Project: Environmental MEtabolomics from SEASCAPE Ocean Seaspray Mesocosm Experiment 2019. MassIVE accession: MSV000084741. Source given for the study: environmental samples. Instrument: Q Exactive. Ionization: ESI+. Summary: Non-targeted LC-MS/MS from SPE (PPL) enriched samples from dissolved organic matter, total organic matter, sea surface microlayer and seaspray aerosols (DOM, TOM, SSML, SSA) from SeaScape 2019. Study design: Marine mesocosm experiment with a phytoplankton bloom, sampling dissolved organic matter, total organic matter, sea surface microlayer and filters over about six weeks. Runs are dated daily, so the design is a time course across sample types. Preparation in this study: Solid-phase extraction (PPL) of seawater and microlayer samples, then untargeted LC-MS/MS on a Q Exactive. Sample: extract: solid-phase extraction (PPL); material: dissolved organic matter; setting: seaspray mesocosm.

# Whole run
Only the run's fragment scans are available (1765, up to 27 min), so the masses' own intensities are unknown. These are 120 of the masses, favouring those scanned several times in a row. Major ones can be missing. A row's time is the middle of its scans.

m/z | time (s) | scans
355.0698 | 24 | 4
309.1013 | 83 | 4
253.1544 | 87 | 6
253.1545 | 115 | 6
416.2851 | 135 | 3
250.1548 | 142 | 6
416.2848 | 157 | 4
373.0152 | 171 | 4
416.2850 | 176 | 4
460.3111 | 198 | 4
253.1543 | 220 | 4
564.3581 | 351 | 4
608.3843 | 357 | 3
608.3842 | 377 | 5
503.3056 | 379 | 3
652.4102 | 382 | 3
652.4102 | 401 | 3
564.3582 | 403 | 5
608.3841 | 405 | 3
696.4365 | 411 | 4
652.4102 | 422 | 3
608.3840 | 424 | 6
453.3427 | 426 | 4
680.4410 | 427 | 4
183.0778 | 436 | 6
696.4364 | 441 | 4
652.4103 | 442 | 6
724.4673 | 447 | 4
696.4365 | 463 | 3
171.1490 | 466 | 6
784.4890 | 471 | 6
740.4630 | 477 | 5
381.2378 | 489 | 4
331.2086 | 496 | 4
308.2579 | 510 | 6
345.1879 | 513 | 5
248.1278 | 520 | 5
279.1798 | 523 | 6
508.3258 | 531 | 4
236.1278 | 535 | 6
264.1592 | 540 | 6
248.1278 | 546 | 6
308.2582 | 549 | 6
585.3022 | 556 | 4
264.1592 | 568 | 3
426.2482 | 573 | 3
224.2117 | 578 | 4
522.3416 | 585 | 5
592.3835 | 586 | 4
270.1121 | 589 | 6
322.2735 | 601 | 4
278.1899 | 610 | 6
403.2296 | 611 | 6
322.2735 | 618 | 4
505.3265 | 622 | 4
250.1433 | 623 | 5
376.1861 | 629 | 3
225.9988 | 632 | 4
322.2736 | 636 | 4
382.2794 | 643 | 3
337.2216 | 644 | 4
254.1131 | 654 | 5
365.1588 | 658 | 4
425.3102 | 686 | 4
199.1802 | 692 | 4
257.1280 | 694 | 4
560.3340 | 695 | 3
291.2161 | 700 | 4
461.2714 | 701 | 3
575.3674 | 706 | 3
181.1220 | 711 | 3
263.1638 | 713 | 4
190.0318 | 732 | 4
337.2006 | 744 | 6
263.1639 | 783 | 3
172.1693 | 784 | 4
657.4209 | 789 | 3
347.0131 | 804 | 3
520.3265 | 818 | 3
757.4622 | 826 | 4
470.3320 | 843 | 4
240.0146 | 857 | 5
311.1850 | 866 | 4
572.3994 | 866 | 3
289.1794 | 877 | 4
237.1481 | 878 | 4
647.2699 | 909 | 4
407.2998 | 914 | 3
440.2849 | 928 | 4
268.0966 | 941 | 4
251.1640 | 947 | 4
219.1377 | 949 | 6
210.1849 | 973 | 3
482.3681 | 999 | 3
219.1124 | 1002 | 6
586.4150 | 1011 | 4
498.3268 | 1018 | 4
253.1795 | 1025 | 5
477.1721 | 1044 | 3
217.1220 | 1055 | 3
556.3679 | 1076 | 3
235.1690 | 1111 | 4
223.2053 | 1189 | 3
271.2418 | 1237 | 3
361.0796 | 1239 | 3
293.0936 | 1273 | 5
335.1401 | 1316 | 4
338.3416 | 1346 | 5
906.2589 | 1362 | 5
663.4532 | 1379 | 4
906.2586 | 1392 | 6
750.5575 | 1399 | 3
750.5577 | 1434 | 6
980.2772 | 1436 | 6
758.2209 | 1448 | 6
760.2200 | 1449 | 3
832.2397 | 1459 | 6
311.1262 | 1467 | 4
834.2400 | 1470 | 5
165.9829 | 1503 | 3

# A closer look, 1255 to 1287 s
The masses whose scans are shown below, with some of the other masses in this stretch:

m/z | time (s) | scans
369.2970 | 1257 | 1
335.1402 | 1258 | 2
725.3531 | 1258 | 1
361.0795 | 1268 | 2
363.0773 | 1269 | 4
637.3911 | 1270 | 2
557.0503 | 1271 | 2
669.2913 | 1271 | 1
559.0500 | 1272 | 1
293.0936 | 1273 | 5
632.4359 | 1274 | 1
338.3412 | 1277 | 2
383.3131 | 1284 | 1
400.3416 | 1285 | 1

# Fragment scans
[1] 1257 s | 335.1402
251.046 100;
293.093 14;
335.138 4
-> Likely formula C18H23O4P ([M+H]+, ion C18H24O4P+). (p = 0.98).
Chance of each structure for C18H23O4P [M+H]+:
  bis(2-propan-2-ylphenyl) hydrogen phosphate, CC(C)c1ccccc1OP(=O)(O)Oc1ccccc1C(C)C 0.06
  bis(4-propan-2-ylphenyl) hydrogen phosphate, CC(C)c1ccc(OP(=O)(O)Oc2ccc(C(C)C)cc2)cc1 0.06
  bis(3-propan-2-ylphenyl) hydrogen phosphate, CC(C)c1cccc(OP(=O)(O)Oc2cccc(C(C)C)c2)c1 0.06
  other 0.82
Peaks:
  251.046 = C12H12O4P+ loss of C6H12
  293.093 = C15H18O4P+ loss of C3H6
  335.138 = C18H24O4P+ precursor

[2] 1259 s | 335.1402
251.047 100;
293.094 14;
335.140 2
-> Likely formula C18H23O4P ([M+H]+, ion C18H24O4P+). (p = 0.98). Class: Organic phosphoric acids and derivatives.
Chance of each structure for C18H23O4P [M+H]+:
  bis(2-propan-2-ylphenyl) hydrogen phosphate, CC(C)c1ccccc1OP(=O)(O)Oc1ccccc1C(C)C 0.06
  bis(4-propan-2-ylphenyl) hydrogen phosphate, CC(C)c1ccc(OP(=O)(O)Oc2ccc(C(C)C)cc2)cc1 0.06
  bis(3-propan-2-ylphenyl) hydrogen phosphate, CC(C)c1cccc(OP(=O)(O)Oc2cccc(C(C)C)c2)c1 0.06
  other 0.82
Peaks:
  251.047 = C12H12O4P+ loss of C6H12
  293.094 = C15H18O4P+ loss of C3H6
  335.140 = C18H24O4P+ precursor

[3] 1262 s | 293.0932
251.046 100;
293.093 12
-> Likely formula C15H17O4P ([M+H]+, ion C15H18O4P+). (p = 0.99).
Chance of each structure for C15H17O4P [M+H]+:
  Isopropyl diphenyl phosphate, CC(C)OP(=O)(Oc1ccccc1)Oc1ccccc1 0.22
  other 0.78
Peaks:
  251.046 = C12H12O4P+ loss of C3H6
  293.093 = C15H18O4P+ precursor

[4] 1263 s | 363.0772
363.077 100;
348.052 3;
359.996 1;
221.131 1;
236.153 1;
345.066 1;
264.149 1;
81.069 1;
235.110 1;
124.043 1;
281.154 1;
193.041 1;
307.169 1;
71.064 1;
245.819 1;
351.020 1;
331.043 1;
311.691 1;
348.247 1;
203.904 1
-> Neutral losses: H2O to 345.066. Low-mass fragments fit 81.069 C6H9+.

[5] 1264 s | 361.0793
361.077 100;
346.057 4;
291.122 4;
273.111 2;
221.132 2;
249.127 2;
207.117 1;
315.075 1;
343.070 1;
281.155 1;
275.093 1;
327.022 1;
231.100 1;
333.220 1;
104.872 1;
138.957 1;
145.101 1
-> Neutral losses: CH2O2 to 315.075. Low-mass fragments fit 145.101 C11H13+.

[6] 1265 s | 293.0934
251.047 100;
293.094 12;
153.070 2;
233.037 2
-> Likely formula C15H17O4P ([M+H]+, ion C15H18O4P+). (p = 0.99).
Chance of each structure for C15H17O4P [M+H]+:
  Isopropyl diphenyl phosphate, CC(C)OP(=O)(Oc1ccccc1)Oc1ccccc1 0.22
  other 0.78
Peaks:
  251.047 = C12H12O4P+ loss of C3H6
  293.094 = C15H18O4P+ precursor

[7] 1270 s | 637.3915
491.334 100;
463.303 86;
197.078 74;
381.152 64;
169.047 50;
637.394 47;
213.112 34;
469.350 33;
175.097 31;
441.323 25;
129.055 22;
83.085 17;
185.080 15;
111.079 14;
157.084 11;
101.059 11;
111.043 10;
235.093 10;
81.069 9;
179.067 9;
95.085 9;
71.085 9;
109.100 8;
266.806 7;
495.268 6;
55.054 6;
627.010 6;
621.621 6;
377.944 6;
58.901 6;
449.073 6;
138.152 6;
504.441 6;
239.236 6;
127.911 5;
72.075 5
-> Tentative composition C33H58NaO10+.
Peaks:
  55.054 = C4H7+
  71.085 = C5H11+
  81.069 = C6H9+
  83.085 = C6H11+
  95.085 = C7H11+
  101.059 = C5H9O2+
  109.100 = C8H13+
  111.043 = C6H7O2+
  111.079 = C7H11O+
  129.055 = C6H9O3+
  169.047 = C6H10NaO4+
  175.097 = C8H15O4+
  179.067 = C8H12NaO3+
  185.080 = C9H13O4+
  197.078 = C8H14NaO4+
  213.112 = C11H17O4+
  239.236 = C16H31O+
  381.152 = C17H26NaO8+
  469.350 = C25H50NaO6+ loss of C8H8O4
  491.334 = C27H48NaO6+ loss of C6H10O4
  637.394 = C33H58NaO10+ precursor

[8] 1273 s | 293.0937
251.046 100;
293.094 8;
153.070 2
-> Likely formula C15H17O4P ([M+H]+, ion C15H18O4P+). (p = 0.99). Class: Organic phosphoric acids and derivatives.
Chance of each structure for C15H17O4P [M+H]+:
  Isopropyl diphenyl phosphate, CC(C)OP(=O)(Oc1ccccc1)Oc1ccccc1 0.22
  other 0.78
Peaks:
  251.046 = C12H12O4P+ loss of C3H6
  293.094 = C15H18O4P+ precursor

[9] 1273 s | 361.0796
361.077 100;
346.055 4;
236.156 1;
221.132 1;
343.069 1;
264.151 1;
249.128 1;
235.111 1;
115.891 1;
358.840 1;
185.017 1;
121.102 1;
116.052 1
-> Neutral losses: H2O to 343.069. Tentative formulas, best first: C19H22BrO2+ 0.11.

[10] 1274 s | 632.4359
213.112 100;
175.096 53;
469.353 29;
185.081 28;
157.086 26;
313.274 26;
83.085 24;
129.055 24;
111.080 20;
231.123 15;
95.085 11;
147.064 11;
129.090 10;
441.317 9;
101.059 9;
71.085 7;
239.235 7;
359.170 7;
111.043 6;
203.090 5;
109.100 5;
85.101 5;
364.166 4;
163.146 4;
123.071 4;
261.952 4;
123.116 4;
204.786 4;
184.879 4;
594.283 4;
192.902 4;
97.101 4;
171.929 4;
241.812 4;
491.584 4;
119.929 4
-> Tentative composition C33H62NO10+.
Peaks:
  71.085 = C5H11+
  83.085 = C6H11+
  85.101 = C6H13+
  95.085 = C7H11+
  97.101 = C7H13+
  101.059 = C5H9O2+
  109.100 = C8H13+
  111.043 = C6H7O2+
  111.080 = C7H11O+
  123.116 = C9H15+
  129.055 = C6H9O3+
  129.090 = C7H13O2+
  147.064 = C6H11O4+
  157.086 = C8H13O3+
  175.096 = C8H15O4+
  185.081 = C9H13O4+
  203.090 = C9H15O5+
  213.112 = C11H17O4+
  231.123 = C11H19O5+
  359.170 = C17H27O8+
  469.353 = C27H49O6+ loss of C6H13NO4

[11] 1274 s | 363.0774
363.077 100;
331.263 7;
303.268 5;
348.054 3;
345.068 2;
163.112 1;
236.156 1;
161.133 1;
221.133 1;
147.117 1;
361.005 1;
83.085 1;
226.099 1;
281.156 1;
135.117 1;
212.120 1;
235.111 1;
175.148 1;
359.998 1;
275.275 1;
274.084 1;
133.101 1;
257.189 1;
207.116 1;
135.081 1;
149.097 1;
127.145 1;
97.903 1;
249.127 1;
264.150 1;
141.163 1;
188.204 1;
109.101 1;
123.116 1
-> Low-mass fragments fit 161.133 C12H17+, 147.117 C11H15+, 141.163 C10H21+, 135.081 C9H11O+, 133.101 C10H13+, 109.101 C8H13+, 83.085 C6H11+.

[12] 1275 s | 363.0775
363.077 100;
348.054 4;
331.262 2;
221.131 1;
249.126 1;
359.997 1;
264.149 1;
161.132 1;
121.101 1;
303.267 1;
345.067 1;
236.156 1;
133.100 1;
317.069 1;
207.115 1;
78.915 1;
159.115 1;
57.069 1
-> Neutral losses: H2O to 345.067. Low-mass fragments fit 161.132 C12H17+, 121.101 C9H13+, 57.069 C4H9+.

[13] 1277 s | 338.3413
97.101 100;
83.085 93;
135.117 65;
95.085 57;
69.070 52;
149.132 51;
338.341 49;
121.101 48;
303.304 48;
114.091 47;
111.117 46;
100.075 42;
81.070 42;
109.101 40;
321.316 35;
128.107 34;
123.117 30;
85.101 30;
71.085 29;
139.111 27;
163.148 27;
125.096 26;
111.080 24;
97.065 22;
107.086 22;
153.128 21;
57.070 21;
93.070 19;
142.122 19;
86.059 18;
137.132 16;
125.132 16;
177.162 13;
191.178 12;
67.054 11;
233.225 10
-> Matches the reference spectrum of FA 22:1 amide: C22H43NO, ion [M+H]+. The chain is known only by its carbons and double bonds.
Peaks:
  57.070 = C4H9+
  67.054 = C5H7+
  69.070 = C5H9+
  71.085 = C5H11+
  81.070 = C6H9+
  83.085 = C6H11+
  85.101 = C6H13+
  86.059 = C4H8NO+
  93.070 = C7H9+
  95.085 = C7H11+
  97.065 = C6H9O+
  97.101 = C7H13+
  100.075 = C5H10NO+
  107.086 = C8H11+
  109.101 = C8H13+
  111.080 = C7H11O+
  111.117 = C8H15+
  114.091 = C6H12NO+
  121.101 = C9H13+
  123.117 = C9H15+
  125.096 = C8H13O+
  125.132 = C9H17+
  128.107 = C7H14NO+
  135.117 = C10H15+
  137.132 = C10H17+
  139.111 = C9H15O+ loss of C13H29N
  142.122 = C8H16NO+ loss of C14H28
  149.132 = C11H17+
  153.128 = C10H17O+ loss of C12H27N
  163.148 = C12H19+
  177.162 = C13H21+
  303.304 = C22H39+ loss of H2O + NH3
  338.341 = C22H44NO+ precursor

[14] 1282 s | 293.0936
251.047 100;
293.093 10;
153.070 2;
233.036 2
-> Likely formula C15H17O4P ([M+H]+, ion C15H18O4P+). (p = 0.99).
Chance of each structure for C15H17O4P [M+H]+:
  Isopropyl diphenyl phosphate, CC(C)OP(=O)(Oc1ccccc1)Oc1ccccc1 0.22
  other 0.78
Peaks:
  251.047 = C12H12O4P+ loss of C3H6
  293.093 = C15H18O4P+ precursor

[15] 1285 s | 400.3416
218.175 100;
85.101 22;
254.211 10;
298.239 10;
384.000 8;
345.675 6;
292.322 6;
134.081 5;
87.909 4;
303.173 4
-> Ion formula C23H46NO4+; adduct and structure open. (p = 1.00).
Peaks:
  85.101 = C6H13+
  134.081 = C5H12NO3+
  218.175 = C11H24NO3+ loss of C12H22O
  254.211 = C15H28NO2+ loss of C8H18O2

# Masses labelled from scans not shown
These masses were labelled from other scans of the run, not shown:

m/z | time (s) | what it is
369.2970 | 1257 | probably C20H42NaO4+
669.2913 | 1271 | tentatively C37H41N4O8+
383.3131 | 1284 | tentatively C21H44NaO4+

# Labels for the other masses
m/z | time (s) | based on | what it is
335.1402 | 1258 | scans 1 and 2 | probably C18H23O4P [M+H]+
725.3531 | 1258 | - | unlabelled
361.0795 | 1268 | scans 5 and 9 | unlabelled
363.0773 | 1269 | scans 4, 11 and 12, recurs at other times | unlabelled (perhaps background, or a peak's tail)
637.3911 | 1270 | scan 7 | tentatively C33H58NaO10+
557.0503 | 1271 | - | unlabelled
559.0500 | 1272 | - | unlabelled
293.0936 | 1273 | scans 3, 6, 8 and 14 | probably C15H17O4P [M+H]+
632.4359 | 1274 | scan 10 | tentatively C33H62NO10+
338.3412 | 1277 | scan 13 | putatively FA 22:1 amide, C22H43NO [M+H]+, usually a lab contaminant
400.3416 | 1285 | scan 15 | C23H46NO4+